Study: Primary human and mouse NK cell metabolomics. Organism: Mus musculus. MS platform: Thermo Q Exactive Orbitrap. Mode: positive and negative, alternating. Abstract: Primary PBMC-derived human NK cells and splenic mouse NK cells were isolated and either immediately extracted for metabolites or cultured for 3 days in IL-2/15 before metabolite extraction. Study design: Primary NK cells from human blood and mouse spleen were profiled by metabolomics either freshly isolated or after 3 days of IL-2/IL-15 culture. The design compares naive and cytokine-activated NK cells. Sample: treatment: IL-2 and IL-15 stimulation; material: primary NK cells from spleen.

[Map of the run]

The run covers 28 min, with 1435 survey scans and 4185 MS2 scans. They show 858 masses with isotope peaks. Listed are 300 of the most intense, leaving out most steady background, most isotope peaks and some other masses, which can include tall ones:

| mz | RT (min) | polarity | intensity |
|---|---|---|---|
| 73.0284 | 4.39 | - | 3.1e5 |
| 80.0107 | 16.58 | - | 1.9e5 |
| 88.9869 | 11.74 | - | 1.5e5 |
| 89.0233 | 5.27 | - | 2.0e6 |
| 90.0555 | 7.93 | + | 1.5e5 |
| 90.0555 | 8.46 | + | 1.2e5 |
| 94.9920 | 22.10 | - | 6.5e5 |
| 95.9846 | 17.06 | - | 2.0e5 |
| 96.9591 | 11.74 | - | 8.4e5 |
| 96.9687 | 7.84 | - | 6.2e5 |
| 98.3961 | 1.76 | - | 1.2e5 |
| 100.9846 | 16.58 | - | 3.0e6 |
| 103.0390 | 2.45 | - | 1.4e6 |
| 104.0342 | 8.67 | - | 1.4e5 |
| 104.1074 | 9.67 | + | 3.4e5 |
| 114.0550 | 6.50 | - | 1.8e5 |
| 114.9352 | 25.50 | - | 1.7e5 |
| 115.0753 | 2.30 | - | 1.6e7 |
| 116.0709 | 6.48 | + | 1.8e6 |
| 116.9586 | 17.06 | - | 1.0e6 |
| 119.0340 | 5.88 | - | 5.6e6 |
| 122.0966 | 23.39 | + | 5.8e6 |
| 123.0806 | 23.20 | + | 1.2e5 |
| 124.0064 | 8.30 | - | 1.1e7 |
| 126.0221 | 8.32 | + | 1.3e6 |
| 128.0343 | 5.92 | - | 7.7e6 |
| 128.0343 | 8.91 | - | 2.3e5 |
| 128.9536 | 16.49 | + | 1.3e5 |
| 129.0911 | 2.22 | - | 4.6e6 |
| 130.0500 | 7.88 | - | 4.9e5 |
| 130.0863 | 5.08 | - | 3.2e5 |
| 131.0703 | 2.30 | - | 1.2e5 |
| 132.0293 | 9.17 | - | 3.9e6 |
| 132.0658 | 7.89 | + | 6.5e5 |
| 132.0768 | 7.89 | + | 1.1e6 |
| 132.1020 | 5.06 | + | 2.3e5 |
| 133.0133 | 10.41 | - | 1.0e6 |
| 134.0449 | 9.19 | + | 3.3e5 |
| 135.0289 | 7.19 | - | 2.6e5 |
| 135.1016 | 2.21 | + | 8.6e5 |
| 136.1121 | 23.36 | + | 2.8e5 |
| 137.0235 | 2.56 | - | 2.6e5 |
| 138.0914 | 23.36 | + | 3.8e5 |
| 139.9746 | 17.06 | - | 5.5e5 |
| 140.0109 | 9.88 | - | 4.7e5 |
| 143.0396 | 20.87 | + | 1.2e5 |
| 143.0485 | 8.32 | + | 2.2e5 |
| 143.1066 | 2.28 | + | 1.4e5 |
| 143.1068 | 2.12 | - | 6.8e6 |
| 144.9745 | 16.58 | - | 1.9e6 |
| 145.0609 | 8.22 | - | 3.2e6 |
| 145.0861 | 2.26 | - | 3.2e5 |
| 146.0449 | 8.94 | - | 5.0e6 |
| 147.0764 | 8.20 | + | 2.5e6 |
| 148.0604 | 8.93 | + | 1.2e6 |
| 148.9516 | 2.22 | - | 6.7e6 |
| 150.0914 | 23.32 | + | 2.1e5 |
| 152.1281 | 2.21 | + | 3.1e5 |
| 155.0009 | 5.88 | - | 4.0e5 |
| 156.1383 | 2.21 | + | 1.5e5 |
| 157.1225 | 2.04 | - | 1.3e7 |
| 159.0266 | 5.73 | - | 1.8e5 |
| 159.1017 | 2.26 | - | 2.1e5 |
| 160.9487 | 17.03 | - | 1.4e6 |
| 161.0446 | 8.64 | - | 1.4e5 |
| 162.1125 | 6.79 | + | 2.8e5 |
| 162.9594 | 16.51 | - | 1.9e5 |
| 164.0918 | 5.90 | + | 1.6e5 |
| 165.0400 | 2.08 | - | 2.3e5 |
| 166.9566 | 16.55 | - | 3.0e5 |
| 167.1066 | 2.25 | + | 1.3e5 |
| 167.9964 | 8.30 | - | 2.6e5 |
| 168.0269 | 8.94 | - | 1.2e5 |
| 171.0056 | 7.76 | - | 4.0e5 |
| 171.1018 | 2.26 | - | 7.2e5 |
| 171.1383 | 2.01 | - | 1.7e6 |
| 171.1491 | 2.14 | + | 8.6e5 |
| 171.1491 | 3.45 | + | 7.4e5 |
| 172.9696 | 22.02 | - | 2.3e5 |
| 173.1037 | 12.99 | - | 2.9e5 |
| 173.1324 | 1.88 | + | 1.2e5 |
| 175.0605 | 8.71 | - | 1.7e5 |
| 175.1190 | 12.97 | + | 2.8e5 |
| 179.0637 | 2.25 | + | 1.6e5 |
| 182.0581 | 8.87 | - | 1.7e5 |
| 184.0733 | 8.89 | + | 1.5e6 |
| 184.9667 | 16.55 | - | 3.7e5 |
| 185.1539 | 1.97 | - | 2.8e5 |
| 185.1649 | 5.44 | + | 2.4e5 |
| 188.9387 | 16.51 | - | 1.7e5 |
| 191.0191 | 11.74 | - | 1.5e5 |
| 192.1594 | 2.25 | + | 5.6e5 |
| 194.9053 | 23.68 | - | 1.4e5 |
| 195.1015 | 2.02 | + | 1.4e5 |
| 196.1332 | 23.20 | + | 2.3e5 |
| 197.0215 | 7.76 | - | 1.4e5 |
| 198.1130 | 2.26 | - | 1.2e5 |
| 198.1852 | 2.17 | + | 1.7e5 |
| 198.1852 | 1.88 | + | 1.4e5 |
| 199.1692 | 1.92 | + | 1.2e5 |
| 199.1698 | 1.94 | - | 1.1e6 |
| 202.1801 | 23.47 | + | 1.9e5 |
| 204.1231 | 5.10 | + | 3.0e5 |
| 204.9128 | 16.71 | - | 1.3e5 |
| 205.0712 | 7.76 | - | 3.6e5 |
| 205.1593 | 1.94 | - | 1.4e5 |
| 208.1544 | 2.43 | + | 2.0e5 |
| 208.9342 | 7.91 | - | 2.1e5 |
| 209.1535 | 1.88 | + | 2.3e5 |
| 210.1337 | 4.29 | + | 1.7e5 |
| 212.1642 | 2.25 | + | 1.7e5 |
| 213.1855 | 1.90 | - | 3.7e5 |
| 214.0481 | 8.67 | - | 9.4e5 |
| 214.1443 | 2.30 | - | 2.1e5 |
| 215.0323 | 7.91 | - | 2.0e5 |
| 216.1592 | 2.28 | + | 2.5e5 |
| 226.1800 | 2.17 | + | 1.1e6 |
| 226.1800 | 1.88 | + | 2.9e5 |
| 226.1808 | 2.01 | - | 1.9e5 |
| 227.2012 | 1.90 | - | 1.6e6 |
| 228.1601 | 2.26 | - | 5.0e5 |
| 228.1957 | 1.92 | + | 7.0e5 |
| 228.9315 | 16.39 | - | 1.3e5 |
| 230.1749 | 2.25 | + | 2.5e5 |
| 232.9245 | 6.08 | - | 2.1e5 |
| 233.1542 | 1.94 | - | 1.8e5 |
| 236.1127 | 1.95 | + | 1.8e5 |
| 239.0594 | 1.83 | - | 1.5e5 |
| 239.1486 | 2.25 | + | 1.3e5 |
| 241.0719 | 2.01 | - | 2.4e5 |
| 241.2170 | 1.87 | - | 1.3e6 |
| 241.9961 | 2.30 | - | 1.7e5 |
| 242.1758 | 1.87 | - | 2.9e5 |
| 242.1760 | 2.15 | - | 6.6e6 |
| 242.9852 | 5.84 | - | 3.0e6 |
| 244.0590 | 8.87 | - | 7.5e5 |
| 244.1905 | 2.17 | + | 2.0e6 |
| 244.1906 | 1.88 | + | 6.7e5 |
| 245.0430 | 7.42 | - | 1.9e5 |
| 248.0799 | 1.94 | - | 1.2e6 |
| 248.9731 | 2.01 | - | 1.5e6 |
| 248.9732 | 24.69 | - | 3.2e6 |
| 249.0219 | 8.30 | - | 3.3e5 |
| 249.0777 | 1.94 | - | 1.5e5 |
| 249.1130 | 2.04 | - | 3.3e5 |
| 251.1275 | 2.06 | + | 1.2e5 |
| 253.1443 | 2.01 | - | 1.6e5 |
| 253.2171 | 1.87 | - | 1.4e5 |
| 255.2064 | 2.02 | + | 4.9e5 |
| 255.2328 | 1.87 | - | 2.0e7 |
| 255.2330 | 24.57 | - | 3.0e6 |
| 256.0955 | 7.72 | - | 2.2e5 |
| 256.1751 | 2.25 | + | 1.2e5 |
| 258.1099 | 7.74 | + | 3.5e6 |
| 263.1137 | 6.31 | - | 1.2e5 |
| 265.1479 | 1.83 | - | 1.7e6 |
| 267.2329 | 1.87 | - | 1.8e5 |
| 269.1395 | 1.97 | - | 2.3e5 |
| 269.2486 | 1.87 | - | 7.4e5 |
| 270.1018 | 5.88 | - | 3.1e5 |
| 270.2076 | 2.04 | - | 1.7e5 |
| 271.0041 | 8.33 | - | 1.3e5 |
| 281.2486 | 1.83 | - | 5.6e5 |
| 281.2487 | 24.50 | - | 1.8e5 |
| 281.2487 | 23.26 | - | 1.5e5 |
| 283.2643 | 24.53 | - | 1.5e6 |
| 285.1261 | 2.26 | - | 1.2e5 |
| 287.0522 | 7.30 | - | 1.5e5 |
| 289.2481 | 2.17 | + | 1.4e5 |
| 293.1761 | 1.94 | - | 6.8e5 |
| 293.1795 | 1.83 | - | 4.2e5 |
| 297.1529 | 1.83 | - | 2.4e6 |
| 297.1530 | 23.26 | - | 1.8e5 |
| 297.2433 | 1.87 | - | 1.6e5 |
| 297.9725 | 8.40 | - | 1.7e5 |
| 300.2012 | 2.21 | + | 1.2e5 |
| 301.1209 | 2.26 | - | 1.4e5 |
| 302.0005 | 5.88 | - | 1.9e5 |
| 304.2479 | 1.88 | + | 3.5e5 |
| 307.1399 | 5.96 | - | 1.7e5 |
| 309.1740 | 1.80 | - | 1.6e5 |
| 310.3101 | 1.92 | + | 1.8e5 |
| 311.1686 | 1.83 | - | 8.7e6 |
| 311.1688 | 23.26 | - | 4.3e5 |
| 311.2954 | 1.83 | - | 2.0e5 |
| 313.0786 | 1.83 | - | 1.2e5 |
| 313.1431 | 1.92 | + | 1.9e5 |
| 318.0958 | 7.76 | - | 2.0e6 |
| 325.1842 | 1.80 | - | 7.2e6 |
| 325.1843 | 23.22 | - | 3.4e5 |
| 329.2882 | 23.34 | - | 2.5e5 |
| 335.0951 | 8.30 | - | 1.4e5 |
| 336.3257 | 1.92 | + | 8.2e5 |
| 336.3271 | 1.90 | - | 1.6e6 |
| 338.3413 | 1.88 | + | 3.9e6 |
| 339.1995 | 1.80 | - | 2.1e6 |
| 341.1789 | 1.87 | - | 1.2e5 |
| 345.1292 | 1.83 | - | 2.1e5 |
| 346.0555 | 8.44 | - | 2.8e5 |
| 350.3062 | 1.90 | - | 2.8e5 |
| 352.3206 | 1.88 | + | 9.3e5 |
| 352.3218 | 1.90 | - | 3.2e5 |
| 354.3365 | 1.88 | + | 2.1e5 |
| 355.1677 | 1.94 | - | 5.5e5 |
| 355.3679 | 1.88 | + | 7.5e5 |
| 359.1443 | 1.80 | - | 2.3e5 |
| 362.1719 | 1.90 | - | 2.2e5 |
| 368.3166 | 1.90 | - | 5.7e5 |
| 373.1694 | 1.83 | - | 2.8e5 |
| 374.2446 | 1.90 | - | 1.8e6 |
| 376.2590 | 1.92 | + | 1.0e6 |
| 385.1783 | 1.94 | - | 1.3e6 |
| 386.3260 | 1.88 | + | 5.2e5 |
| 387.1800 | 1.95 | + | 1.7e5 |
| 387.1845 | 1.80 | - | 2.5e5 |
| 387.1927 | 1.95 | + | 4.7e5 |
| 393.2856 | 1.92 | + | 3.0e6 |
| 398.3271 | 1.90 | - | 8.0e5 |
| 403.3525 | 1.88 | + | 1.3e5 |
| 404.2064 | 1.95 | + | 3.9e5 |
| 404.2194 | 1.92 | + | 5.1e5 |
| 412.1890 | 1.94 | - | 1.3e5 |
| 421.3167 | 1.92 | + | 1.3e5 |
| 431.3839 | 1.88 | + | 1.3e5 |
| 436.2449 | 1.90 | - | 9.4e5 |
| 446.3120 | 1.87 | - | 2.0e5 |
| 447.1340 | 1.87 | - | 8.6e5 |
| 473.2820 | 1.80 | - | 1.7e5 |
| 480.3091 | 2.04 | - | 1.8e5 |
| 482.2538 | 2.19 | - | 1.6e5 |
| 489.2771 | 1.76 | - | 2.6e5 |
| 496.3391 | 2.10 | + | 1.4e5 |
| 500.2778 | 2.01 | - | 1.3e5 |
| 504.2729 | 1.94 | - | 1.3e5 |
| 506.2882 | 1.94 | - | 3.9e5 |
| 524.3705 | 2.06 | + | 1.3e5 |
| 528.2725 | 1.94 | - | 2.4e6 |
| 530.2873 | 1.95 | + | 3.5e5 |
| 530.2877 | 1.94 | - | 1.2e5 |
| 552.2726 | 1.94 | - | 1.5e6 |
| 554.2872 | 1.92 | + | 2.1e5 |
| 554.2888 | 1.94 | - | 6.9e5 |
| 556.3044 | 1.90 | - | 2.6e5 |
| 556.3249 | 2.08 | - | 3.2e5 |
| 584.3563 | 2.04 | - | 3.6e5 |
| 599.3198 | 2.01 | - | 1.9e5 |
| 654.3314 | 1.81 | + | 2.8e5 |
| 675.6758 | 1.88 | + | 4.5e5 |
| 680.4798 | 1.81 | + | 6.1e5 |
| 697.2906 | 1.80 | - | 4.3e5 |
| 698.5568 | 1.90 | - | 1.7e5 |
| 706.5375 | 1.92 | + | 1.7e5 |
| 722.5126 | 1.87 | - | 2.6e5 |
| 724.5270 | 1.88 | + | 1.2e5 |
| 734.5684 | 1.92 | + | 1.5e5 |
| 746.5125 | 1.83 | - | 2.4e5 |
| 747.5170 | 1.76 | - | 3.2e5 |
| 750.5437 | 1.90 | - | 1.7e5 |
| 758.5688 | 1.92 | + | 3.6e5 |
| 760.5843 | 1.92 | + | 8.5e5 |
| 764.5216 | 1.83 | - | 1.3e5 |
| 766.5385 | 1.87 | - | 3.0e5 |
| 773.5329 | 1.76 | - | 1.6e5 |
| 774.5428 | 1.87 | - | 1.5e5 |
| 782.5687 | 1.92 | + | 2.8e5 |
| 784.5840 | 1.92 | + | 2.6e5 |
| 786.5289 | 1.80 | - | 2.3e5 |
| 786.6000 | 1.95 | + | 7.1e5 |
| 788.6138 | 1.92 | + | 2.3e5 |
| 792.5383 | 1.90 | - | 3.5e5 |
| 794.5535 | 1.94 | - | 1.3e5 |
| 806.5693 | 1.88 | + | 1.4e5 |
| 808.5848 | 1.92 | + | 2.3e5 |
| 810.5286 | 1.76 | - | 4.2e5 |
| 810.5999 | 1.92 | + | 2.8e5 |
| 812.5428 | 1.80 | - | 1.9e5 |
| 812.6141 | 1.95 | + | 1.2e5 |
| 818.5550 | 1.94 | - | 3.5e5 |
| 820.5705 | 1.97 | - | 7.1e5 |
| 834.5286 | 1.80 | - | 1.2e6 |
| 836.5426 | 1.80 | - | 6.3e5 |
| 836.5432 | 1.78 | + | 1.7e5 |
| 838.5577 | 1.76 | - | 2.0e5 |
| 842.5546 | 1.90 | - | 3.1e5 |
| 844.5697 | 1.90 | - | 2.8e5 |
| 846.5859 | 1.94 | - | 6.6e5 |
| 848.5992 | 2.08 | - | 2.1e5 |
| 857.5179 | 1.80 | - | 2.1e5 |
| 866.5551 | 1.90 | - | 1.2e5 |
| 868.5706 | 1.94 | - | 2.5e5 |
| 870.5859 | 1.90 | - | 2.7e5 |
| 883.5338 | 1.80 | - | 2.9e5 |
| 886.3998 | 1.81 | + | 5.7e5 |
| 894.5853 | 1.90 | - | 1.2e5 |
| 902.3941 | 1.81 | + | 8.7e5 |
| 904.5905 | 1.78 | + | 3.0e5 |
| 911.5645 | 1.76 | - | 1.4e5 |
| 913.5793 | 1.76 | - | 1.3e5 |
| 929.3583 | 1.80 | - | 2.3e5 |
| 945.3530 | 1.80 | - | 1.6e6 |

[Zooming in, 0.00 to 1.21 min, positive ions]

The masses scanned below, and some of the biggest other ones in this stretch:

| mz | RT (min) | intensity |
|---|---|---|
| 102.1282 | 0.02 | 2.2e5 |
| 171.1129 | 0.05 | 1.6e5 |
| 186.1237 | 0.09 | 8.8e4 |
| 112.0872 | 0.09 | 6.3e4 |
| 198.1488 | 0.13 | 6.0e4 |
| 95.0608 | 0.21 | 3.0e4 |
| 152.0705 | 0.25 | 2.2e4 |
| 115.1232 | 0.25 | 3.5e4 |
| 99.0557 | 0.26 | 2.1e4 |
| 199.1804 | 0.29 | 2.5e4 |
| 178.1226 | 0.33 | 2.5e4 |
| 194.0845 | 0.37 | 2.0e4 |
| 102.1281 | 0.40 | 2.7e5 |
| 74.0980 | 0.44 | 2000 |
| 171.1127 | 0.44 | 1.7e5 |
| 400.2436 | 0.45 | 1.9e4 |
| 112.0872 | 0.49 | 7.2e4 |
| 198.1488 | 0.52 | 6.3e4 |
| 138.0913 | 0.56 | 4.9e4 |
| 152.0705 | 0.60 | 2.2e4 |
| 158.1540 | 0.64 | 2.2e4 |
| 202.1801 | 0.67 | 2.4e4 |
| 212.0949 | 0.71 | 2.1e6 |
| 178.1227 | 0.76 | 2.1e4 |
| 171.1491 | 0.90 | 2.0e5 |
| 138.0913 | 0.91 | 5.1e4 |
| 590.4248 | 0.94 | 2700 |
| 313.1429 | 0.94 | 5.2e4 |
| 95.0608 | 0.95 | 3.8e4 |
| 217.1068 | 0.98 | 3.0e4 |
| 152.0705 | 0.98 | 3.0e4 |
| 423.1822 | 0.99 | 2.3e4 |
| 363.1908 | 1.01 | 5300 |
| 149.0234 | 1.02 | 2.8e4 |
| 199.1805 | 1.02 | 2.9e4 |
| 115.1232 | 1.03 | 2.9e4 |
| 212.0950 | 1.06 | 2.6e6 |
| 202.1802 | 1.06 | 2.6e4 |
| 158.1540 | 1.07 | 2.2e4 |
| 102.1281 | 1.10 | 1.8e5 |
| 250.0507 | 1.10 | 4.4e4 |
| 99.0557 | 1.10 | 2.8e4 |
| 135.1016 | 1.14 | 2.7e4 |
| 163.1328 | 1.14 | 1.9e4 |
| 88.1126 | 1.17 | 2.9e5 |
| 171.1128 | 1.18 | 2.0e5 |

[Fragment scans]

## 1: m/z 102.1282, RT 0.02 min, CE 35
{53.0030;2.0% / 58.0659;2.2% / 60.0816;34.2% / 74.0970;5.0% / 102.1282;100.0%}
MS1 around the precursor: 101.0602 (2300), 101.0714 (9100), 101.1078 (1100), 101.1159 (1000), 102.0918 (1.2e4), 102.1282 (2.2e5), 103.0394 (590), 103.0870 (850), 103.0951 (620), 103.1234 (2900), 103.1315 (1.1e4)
Ion formula C6H16N+; adduct and structure open. Estimated probability 1.00.

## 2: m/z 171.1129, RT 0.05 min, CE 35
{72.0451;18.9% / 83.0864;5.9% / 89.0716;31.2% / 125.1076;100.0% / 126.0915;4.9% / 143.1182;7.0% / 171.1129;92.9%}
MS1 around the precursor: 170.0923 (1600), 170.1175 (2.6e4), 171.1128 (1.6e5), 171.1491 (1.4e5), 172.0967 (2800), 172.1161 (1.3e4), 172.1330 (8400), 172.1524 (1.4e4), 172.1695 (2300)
Ion formula C8H15N2O2+; adduct and structure open. Estimated probability 0.99.

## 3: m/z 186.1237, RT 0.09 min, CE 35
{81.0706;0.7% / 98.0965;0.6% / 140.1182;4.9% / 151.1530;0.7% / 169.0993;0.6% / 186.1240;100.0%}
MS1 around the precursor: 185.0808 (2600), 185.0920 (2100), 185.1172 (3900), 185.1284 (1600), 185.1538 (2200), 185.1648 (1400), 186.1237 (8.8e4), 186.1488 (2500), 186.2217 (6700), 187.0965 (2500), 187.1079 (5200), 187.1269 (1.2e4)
Best ion formula, uncertain: C8H16N3O2+. Estimated probability 0.83.

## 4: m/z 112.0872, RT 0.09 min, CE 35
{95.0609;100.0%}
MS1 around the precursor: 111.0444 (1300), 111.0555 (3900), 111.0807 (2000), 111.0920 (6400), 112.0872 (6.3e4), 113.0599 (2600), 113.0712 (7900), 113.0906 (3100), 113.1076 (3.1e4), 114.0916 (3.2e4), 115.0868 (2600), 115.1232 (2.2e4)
Histamine, NCCc1c[nH]cn1 or a close isomer (C5H9N3, [M+H]+). Estimated probability 0.93. Class: Organonitrogen compounds.
Structure candidates for C5H9N3 [M+H]+, most likely first: Histamine, NCCc1c[nH]cn1, p=0.48 | none of these, p=0.52

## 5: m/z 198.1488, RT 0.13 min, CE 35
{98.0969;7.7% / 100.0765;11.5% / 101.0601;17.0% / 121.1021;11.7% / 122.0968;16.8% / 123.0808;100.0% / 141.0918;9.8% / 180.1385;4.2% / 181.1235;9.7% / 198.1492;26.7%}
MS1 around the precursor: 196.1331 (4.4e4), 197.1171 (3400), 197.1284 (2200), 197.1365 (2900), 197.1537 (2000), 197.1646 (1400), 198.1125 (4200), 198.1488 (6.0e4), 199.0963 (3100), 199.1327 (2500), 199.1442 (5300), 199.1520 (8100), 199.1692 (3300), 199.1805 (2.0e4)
Ion formula C11H20NO2+; adduct and structure open. Estimated probability 1.00.

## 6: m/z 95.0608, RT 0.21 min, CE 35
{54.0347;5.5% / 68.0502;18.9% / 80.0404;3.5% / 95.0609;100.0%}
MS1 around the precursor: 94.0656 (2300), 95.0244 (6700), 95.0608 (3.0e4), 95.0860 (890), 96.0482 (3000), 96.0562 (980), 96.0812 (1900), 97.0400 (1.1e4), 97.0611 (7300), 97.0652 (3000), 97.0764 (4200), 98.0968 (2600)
C5H7N2+; most likely C5H6N2 as [M+H]+. No structure assigned. Estimated probability 0.90.
Structure candidates for C5H6N2 [M+H]+, most likely first: 2-methylpyrazine, Cc1cnccn1, p=0.16 | none of these, p=0.84

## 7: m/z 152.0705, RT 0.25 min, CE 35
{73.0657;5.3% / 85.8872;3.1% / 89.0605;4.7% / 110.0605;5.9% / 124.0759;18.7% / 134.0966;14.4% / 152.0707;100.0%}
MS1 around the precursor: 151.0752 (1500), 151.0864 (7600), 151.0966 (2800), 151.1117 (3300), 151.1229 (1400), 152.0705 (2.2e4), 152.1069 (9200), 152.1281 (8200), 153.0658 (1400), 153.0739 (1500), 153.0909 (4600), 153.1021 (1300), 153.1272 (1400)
Neutral losses: CO to 124.0759, C2H2O to 110.0605. Ion formula C8H10NO2+; adduct and structure open.

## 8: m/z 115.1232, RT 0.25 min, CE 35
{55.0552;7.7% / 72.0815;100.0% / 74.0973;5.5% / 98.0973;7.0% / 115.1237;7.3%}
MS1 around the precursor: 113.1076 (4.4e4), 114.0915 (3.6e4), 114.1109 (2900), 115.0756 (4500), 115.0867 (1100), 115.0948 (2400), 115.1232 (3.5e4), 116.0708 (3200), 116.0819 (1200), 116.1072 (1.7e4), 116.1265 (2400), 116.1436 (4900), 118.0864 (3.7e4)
C6H15N2+; most likely C6H14N2 as [M+H]+. No structure assigned. Estimated probability 0.73.

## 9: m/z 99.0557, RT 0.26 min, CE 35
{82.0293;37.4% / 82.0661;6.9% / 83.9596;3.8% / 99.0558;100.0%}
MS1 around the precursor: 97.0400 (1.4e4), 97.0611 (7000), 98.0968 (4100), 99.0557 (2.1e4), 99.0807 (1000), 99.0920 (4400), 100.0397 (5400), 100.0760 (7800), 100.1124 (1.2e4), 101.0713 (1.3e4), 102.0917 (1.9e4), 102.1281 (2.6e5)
Neutral losses: NH3 to 82.0293. C4H7N2O+; most likely C4H6N2O as [M+H]+. No structure assigned. Estimated probability 0.87.

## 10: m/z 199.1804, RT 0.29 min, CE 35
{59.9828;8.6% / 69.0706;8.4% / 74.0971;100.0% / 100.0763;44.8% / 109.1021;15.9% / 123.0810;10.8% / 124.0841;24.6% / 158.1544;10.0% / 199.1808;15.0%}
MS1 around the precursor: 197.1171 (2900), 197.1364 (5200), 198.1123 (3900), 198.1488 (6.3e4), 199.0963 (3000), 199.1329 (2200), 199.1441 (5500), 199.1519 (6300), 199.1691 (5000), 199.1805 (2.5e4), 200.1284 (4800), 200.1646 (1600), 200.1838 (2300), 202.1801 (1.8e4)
C11H23N2O+; most likely C11H22N2O as [M+H]+. No structure assigned. Estimated probability 0.85.
Structure candidates for C11H22N2O [M+H]+, most likely first: 3-cyclohexyl-1,1-diethylurea, CCN(CC)C(=O)NC1CCCCC1, p=0.10 | none of these, p=0.90

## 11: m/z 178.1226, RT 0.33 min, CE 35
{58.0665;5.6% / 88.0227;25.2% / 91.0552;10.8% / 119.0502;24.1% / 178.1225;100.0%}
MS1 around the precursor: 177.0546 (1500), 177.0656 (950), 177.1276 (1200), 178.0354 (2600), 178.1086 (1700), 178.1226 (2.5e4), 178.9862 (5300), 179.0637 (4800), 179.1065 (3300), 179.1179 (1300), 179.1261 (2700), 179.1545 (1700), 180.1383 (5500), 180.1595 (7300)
Neutral losses: C3H9N to 119.0502. C11H16NO+; most likely C11H15NO as [M+H]+. No structure assigned. Estimated probability 0.80.

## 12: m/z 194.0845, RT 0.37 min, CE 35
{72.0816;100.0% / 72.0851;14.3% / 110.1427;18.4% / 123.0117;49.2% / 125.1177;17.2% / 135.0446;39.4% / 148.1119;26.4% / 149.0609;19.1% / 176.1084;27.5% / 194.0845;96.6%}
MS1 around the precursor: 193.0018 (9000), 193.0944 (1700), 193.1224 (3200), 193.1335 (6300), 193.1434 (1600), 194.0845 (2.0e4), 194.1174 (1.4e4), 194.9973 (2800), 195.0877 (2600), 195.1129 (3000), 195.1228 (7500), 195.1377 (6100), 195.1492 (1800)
Ion formula C7H16NO3S+; adduct and structure open. Another ion of the same compound would help confirm this. Estimated probability 0.98.

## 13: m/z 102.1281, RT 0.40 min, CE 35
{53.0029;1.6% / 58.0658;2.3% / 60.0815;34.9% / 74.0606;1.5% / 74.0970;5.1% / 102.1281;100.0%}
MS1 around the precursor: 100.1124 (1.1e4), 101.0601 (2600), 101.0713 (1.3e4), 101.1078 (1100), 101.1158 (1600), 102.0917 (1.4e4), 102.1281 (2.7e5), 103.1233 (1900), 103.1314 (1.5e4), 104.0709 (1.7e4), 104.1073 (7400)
Ion formula C6H16N+; adduct and structure open. Estimated probability 1.00. Class: Organonitrogen compounds.

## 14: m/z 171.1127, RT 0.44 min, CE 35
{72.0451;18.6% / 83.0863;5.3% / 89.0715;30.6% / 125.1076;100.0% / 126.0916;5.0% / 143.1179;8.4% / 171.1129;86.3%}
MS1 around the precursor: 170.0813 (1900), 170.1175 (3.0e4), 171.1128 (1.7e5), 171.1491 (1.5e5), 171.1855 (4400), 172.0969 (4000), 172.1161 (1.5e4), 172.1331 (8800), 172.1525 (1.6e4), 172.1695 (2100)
Ion formula C8H15N2O2+; adduct and structure open. Estimated probability 0.99.

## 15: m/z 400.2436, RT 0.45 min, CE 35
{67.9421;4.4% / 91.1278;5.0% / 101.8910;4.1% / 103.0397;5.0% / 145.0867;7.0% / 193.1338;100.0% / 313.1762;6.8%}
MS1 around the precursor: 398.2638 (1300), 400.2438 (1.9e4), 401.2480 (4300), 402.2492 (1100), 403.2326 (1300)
Tentative formulas, best first: C19H34N3O6+ 0.15. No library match.

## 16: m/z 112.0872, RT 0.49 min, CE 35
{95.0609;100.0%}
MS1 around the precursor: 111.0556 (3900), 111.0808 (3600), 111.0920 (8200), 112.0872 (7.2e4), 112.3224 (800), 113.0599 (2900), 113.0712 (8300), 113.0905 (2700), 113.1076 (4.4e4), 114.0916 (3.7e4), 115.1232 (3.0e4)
Histamine, NCCc1c[nH]cn1 or a close isomer (C5H9N3, [M+H]+). Estimated probability 0.93. Class: Organonitrogen compounds.
Structure candidates for C5H9N3 [M+H]+, most likely first: Histamine, NCCc1c[nH]cn1, p=0.48 | none of these, p=0.52

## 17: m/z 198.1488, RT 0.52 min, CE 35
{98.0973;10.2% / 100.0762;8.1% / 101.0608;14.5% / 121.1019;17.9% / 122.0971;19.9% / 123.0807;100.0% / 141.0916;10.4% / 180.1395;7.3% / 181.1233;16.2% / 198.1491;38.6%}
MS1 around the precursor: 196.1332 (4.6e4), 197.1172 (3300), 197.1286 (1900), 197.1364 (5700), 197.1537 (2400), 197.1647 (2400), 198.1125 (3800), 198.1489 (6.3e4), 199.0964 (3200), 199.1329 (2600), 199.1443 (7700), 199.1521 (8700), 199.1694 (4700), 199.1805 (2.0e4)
Ion formula C11H20NO2+; adduct and structure open. Estimated probability 1.00.

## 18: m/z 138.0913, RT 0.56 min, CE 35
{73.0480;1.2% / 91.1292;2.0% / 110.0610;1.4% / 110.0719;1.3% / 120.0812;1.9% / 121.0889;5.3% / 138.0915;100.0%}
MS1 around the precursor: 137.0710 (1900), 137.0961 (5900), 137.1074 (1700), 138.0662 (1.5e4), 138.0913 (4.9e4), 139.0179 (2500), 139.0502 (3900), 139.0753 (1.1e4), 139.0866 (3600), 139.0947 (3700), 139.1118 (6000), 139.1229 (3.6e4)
Ion formula C8H12NO+; adduct and structure open. Estimated probability 0.98.
Structure candidates for C8H12NO [M]+, most likely first: 2-ethyl-1-hydroxy-5-methylpyridin-1-ium, CCc1ccc(C)c[n+]1O, p=0.10 | CCc1ccc(C)[n+](O)c1 (in silico), p=0.07 | 1-hydroxy-2,3,6-trimethylpyridin-1-ium, Cc1ccc(C)[n+](O)c1C, p=0.03 | none of these, p=0.80

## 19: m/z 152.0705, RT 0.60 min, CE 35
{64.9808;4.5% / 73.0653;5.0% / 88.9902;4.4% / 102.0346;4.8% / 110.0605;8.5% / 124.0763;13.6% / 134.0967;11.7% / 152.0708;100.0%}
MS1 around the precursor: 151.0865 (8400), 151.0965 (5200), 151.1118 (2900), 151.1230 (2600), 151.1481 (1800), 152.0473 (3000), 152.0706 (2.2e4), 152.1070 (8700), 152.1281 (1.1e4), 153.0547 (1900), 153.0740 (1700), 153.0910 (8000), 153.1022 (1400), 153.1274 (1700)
Ion formula C8H10NO2+; adduct and structure open. Estimated probability 1.00.
Structure candidates for C8H9NO2 [M+H]+, most likely first: Acetaminophen, CC(=O)Nc1ccc(O)cc1, p=0.12 | none of these, p=0.88

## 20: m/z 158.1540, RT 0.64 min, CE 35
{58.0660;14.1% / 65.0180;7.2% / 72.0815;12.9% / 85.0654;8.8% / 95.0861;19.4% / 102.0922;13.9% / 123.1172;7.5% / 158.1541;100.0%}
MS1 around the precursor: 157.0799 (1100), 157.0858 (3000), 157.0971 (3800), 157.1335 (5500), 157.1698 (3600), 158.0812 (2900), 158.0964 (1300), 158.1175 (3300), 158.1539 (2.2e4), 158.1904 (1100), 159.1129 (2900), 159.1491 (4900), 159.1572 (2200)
Ion formula C9H20NO+; adduct and structure open. Estimated probability 0.99.

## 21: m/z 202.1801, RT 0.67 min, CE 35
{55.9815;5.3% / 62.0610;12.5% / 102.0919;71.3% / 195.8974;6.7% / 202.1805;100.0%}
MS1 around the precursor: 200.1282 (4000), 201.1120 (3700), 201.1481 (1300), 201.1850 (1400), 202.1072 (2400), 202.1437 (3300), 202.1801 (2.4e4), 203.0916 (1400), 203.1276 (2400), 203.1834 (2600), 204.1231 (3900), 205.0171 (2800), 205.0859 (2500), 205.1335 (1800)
Ion formula C11H24NO2+; adduct and structure open. Estimated probability 0.99.
Structure candidates for C11H23NO2 [M+H]+, most likely first: 4-Hydroxy-1-(2-hydroxyethyl)-2,2,6,6-tetramethylpiperidine, CC1(C)CC(O)CC(C)(C)N1CCO, p=0.13 | none of these, p=0.87

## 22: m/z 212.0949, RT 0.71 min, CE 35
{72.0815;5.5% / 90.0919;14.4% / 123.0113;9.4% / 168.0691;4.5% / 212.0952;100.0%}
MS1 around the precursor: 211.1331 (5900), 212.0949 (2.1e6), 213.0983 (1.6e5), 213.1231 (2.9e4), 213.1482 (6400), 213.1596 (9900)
Ion formula C7H18NO4S+; adduct and structure open. Estimated probability 1.00. Class: Organic sulfonic acids and derivatives.

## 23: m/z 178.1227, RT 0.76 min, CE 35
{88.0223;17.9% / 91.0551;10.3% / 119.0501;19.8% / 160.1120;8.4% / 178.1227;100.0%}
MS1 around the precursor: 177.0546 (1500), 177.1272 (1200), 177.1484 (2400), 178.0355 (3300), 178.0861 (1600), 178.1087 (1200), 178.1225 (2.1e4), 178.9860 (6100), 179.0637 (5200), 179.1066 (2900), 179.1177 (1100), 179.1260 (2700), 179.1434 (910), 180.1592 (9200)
Neutral losses: H2O to 160.1120, C3H9N to 119.0501. [M+H]+ of C11H15NO; best candidate, uncertain: Mephedrone, CNC(C)C(=O)c1ccc(C)cc1. Estimated probability 0.60.
Structure candidates for C11H15NO [M+H]+, most likely first: Mephedrone, CNC(C)C(=O)c1ccc(C)cc1, p=0.60 | none of these, p=0.40

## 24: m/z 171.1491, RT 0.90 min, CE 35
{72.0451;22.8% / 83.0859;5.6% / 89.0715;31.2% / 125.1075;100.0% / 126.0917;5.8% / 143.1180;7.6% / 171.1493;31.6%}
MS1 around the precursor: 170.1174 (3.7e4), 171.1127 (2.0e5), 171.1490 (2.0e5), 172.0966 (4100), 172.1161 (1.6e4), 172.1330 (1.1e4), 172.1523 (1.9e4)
Neutral losses: C2H6O to 125.1075. C9H19N2O+; most likely C9H18N2O as [M+H]+. No structure assigned. Estimated probability 0.81. The spectrum may be mixed.

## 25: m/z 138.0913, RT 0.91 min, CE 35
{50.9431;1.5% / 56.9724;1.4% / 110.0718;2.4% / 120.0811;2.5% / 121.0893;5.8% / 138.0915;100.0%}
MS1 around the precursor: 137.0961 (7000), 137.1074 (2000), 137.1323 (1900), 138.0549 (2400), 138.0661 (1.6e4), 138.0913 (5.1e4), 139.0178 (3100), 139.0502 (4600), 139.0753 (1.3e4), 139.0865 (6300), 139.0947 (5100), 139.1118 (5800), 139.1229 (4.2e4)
Ion formula C8H12NO+; adduct and structure open. Estimated probability 0.98.
Structure candidates for C8H12NO [M]+, most likely first: 1-hydroxy-3,4,5-trimethylpyridin-1-ium, Cc1c[n+](O)cc(C)c1C, p=0.13 | 1-hydroxy-2,3,6-trimethylpyridin-1-ium, Cc1ccc(C)[n+](O)c1C, p=0.08 | 1-hydroxy-2,4,6-trimethylpyridin-1-ium, Cc1cc(C)[n+](O)c(C)c1, p=0.05 | 1-hydroxy-2,4,5-trimethylpyridin-1-ium, Cc1cc(C)[n+](O)cc1C, p=0.04 | 1-hydroxy-2,3,4-trimethylpyridin-1-ium, Cc1cc[n+](O)c(C)c1C, p=0.04 | none of these, p=0.66

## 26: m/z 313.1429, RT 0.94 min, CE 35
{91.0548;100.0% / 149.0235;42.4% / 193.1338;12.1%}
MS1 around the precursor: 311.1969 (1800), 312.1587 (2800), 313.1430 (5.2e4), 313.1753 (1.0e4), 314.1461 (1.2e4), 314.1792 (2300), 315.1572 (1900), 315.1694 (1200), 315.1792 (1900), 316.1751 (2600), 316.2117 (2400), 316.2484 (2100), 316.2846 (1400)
Likely Benzyl butyl phthalate, CCCCOC(=O)c1ccccc1C(=O)OCc1ccccc1 or a close isomer (C19H20O4, [M+H]+). Estimated probability 0.86. Class: Benzene and substituted derivatives.

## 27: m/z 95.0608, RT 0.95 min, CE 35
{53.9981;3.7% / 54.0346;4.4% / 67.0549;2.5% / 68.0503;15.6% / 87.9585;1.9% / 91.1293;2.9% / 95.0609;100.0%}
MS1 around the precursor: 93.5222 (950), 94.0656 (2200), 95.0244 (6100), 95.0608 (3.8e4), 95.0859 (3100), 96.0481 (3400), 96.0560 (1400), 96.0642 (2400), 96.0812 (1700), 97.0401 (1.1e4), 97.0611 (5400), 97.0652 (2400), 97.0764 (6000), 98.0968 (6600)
Neutral losses: HCN to 68.0503. C5H7N2+; most likely C5H6N2 as [M+H]+. No structure assigned. Estimated probability 0.89.
Structure candidates for C5H6N2 [M+H]+, most likely first: Glutaronitrile, N#CCCCC#N, p=0.07 | 2-methylpyrazine, Cc1cnccn1, p=0.07 | none of these, p=0.86

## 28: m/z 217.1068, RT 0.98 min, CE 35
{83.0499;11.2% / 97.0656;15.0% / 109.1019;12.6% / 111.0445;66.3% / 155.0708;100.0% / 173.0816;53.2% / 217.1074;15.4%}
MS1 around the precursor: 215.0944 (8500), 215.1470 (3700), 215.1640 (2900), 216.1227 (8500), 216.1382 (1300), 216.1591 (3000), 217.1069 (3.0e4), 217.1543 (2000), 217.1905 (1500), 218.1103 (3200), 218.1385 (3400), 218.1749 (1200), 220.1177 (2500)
[M+H]+ of C10H16O5; best candidate, uncertain: Lactone G (AA-DEG), O=C1CCCCC(=O)OCCOCCO1. This scan alone may not settle the call. Estimated probability 0.58.
Structure candidates for C10H16O5 [M+H]+, most likely first: Lactone G (AA-DEG), O=C1CCCCC(=O)OCCOCCO1, p=0.58 | none of these, p=0.42

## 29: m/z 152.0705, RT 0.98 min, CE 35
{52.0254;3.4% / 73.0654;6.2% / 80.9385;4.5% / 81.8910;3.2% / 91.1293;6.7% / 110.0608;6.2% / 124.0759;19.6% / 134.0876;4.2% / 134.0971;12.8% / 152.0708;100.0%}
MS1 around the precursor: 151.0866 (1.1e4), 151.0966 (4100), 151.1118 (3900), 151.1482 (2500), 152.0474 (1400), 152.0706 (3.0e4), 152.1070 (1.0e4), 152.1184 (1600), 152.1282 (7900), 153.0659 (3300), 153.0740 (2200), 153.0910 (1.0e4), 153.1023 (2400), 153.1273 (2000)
Neutral losses: CO to 124.0759, C2H2O to 110.0608. Best ion formula, uncertain: C8H10NO2+. This spectrum alone may not be enough to confirm it.

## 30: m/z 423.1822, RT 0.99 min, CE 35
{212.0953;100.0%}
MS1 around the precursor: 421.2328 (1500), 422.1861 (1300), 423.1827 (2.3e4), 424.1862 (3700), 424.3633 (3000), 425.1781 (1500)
Ion formula C14H35N2O8S2+; adduct and structure open. Another ion of the same compound would help confirm this. Estimated probability 0.92.

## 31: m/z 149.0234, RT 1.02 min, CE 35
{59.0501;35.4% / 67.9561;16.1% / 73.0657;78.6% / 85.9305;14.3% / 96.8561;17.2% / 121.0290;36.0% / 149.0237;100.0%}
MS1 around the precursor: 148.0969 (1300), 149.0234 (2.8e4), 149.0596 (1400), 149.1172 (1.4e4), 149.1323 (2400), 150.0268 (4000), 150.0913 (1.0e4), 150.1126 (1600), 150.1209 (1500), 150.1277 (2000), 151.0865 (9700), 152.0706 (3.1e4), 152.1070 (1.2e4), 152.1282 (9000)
Neutral losses: CO to 121.0290. Best ion formula, uncertain: C8H5O3+. This scan alone may not settle the call. Some main peaks are unassigned, so the spectrum may be mixed.

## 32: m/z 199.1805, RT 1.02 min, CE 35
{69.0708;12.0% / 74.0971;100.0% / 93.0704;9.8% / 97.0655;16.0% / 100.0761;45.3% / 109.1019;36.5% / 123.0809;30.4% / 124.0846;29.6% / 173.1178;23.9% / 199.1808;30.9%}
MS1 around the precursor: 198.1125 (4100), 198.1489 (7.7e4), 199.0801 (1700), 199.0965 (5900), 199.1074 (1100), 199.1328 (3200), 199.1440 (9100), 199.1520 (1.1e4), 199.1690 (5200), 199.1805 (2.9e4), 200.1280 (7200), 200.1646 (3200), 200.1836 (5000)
Ion formula C11H23N2O+; adduct and structure open. Another ion of the same compound would help confirm this. Estimated probability 0.90.

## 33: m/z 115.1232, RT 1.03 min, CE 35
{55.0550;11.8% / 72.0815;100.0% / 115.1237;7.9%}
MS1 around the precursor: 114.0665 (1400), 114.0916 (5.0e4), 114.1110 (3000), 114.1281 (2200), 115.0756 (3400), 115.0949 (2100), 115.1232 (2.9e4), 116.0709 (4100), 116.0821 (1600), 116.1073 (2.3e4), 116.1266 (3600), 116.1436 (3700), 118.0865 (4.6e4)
C6H15N2+; most likely C6H14N2 as [M+H]+. No structure assigned. Estimated probability 0.74.

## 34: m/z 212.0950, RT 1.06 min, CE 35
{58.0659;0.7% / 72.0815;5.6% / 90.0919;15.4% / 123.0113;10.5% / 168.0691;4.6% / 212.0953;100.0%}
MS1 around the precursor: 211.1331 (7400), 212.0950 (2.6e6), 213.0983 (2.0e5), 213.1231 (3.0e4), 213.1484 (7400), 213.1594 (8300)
Ion formula C7H18NO4S+; adduct and structure open. Estimated probability 1.00. Class: Organic sulfonic acids and derivatives.

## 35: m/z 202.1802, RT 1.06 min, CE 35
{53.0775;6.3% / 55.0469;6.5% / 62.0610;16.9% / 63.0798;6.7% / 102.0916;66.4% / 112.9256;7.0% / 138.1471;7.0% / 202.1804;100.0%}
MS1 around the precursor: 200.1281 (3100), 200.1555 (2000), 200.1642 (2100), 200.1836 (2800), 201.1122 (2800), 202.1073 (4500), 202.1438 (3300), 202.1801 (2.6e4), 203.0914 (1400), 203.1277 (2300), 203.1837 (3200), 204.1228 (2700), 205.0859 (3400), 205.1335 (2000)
[M+H]+ of C11H23NO2, probably 4-Hydroxy-1-(2-hydroxyethyl)-2,2,6,6-tetramethylpiperidine, CC1(C)CC(O)CC(C)(C)N1CCO. Estimated probability 0.82.
Structure candidates for C11H23NO2 [M+H]+, most likely first: 4-Hydroxy-1-(2-hydroxyethyl)-2,2,6,6-tetramethylpiperidine, CC1(C)CC(O)CC(C)(C)N1CCO, p=0.82 | none of these, p=0.18

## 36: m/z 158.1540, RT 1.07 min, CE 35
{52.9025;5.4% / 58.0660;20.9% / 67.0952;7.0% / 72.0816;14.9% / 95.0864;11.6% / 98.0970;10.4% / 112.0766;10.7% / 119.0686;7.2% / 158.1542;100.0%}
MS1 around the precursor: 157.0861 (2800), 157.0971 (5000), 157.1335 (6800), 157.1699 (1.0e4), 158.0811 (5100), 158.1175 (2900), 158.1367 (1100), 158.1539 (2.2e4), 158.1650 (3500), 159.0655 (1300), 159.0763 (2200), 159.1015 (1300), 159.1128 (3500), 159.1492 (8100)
Ion formula C9H20NO+; adduct and structure open. Estimated probability 0.92.
Structure candidates, most likely first: 1-(1,1-dimethylpiperidin-1-ium-2-yl)ethanol, CC(O)C1CCCC[N+]1(C)C as [M]+, p=0.20 | 2,2,6,6-Tetramethyl-4-piperidinol, CC1(C)CC(O)CC(C)(C)N1 as [M+H]+, p=0.07 | none of these, p=0.73

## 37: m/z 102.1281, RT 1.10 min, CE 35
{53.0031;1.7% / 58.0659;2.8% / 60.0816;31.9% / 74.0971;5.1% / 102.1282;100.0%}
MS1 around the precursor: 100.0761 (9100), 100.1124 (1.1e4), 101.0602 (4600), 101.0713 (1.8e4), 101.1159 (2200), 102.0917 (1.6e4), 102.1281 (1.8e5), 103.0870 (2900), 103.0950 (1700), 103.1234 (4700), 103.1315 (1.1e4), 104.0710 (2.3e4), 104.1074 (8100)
Ion formula C6H16N+; adduct and structure open. Estimated probability 1.00.

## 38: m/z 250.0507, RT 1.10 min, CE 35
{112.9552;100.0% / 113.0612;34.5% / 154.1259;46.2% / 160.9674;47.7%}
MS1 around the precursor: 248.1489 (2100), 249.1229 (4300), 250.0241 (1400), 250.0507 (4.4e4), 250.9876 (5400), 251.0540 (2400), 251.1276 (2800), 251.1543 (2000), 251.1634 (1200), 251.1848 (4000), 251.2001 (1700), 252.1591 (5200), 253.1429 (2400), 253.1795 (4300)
Ion formula C7H17KNO4S+; adduct and structure open. Another ion of the same compound would help confirm this. Some main peaks are unassigned, so the spectrum may be mixed.

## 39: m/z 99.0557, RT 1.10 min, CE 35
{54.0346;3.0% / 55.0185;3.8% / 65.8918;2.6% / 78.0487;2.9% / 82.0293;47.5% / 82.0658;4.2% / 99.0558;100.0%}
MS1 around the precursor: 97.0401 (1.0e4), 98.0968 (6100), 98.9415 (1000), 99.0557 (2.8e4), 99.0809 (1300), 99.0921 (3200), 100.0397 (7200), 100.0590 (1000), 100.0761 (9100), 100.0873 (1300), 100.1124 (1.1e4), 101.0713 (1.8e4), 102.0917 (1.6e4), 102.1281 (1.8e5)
Neutral losses: NH3 to 82.0293. C4H7N2O+; most likely C4H6N2O as [M+H]+. No structure assigned. Estimated probability 0.87.

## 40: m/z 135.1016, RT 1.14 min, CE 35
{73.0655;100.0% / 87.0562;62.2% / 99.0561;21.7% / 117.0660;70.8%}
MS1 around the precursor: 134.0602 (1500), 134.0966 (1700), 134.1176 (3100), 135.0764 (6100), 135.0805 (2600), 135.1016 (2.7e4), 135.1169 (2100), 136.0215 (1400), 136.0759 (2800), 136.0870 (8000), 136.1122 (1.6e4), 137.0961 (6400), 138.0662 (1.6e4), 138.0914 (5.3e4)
Tentatively 2-(2-Ethoxyethoxy)ethanol, CCOCCOCCO or a related isomer (C6H14O3, [M+H]+). Some main peaks are unassigned, so the spectrum may be mixed.

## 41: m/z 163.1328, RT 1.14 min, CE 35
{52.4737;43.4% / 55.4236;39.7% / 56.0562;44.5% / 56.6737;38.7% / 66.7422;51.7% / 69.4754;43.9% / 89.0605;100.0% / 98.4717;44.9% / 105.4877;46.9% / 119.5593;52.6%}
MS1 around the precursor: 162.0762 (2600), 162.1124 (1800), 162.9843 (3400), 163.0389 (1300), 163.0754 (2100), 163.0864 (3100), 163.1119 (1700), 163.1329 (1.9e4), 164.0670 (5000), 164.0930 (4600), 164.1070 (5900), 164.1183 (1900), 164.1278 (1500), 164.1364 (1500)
Best ion formula, uncertain: C8H19O3+. This scan alone may not settle the call. Some main peaks are unassigned, so the spectrum may be mixed.

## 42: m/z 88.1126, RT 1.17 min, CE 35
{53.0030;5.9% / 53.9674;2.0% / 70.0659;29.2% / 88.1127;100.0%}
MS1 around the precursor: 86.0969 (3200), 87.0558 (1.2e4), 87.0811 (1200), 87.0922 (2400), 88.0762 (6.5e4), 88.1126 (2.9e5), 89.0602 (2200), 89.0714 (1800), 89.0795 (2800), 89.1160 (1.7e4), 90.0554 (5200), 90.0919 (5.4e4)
Best ion formula, uncertain: C5H14N+.

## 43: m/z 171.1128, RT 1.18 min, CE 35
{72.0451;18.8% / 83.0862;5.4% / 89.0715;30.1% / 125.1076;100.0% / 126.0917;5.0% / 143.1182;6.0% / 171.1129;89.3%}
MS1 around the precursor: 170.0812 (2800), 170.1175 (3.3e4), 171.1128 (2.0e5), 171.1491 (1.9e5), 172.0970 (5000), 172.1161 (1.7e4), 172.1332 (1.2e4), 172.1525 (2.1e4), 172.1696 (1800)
Ion formula C8H15N2O2+; adduct and structure open. Estimated probability 0.99.

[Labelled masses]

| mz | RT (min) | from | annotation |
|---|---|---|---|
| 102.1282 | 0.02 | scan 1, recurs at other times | C6H16N+ (perhaps background, or a peak's tail) |
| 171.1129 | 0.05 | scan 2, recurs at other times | C8H15N2O2+ (perhaps background, or a peak's tail) |
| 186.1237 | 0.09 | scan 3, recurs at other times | tentatively C8H16N3O2+ (perhaps background, or a peak's tail) |
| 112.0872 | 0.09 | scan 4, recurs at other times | Histamine or an isomer, C5H9N3 [M+H]+ (perhaps background, or a peak's tail) |
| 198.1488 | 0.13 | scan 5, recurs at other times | C11H20NO2+ (perhaps background, or a peak's tail) |
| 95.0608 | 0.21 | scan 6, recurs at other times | probably C5H6N2 [M+H]+ (perhaps background, or a peak's tail) |
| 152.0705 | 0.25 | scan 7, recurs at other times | probably C8H10NO2+ (perhaps background, or a peak's tail) |
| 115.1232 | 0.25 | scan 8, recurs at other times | probably C6H14N2 [M+H]+ (perhaps background, or a peak's tail) |
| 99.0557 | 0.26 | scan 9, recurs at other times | probably C4H6N2O [M+H]+ (perhaps background, or a peak's tail) |
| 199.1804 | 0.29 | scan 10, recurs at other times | probably C11H22N2O [M+H]+ (perhaps background, or a peak's tail) |
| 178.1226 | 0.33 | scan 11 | probably C11H15NO [M+H]+ |
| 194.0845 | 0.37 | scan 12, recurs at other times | probably C7H16NO3S+ (perhaps background, or a peak's tail) |
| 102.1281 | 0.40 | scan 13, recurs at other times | C6H16N+ (perhaps background, or a peak's tail) |
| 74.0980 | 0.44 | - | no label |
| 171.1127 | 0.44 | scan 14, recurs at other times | C8H15N2O2+ (perhaps background, or a peak's tail) |
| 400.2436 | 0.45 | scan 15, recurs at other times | no label (perhaps background, or a peak's tail) |
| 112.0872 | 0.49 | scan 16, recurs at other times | Histamine or an isomer, C5H9N3 [M+H]+ (perhaps background, or a peak's tail) |
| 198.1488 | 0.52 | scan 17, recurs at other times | C11H20NO2+ (perhaps background, or a peak's tail) |
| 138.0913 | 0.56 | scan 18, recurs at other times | C8H12NO+ (perhaps background, or a peak's tail) |
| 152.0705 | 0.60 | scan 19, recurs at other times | C8H10NO2+ (perhaps background, or a peak's tail) |
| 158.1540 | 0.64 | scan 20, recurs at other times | C9H20NO+ (perhaps background, or a peak's tail) |
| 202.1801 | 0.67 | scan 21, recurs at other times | C11H24NO2+ (perhaps background, or a peak's tail) |
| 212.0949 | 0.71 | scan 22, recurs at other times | C7H18NO4S+ (perhaps background, or a peak's tail) |
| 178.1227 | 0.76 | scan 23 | tentatively Mephedrone, C11H15NO [M+H]+ |
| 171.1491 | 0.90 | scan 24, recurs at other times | probably C9H18N2O [M+H]+ (the spectrum may be mixed) (perhaps background, or a peak's tail) |
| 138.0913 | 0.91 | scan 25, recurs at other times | C8H12NO+ (perhaps background, or a peak's tail) |
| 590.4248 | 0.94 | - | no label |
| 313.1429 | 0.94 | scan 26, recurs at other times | likely Benzyl butyl phthalate or an isomer, C19H20O4 [M+H]+, usually a lab contaminant (perhaps background, or a peak's tail) |
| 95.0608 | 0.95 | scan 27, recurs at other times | probably C5H6N2 [M+H]+ (perhaps background, or a peak's tail) |
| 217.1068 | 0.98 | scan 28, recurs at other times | tentatively Lactone G (AA-DEG), C10H16O5 [M+H]+, usually a lab contaminant (perhaps background, or a peak's tail) |
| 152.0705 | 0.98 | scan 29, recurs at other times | tentatively C8H10NO2+ (perhaps background, or a peak's tail) |
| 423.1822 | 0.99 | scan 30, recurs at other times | probably C14H35N2O8S2+ (perhaps background, or a peak's tail) |
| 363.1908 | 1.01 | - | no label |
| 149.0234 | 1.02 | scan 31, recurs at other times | tentatively C8H5O3+ (the spectrum may be mixed) (perhaps background, or a peak's tail) |
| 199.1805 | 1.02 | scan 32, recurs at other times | probably C11H23N2O+ (perhaps background, or a peak's tail) |
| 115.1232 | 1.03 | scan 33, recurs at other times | probably C6H14N2 [M+H]+ (perhaps background, or a peak's tail) |
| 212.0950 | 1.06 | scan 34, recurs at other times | C7H18NO4S+ (perhaps background, or a peak's tail) |
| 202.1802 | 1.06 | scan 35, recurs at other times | likely 4-Hydroxy-1-(2-hydroxyethyl)-2,2,6,6-tetramethylpiperidine, C11H23NO2 [M+H]+, usually a lab contaminant (perhaps background, or a peak's tail) |
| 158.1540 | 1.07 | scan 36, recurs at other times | C9H20NO+ (perhaps background, or a peak's tail) |
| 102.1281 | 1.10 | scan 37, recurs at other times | C6H16N+ (perhaps background, or a peak's tail) |
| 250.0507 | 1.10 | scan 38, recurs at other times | probably C7H17KNO4S+ (the spectrum may be mixed) (perhaps background, or a peak's tail) |
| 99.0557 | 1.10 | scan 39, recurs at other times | probably C4H6N2O [M+H]+ (perhaps background, or a peak's tail) |
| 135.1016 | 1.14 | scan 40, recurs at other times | tentatively 2-(2-Ethoxyethoxy)ethanol or an isomer, C6H14O3 [M+H]+ (the spectrum may be mixed), usually a lab contaminant (perhaps background, or a peak's tail) |
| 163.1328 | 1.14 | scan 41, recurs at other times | tentatively C8H19O3+ (the spectrum may be mixed) (perhaps background, or a peak's tail) |
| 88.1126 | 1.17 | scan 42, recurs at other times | tentatively C5H14N+ (perhaps background, or a peak's tail) |
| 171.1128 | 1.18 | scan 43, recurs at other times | C8H15N2O2+ (perhaps background, or a peak's tail) |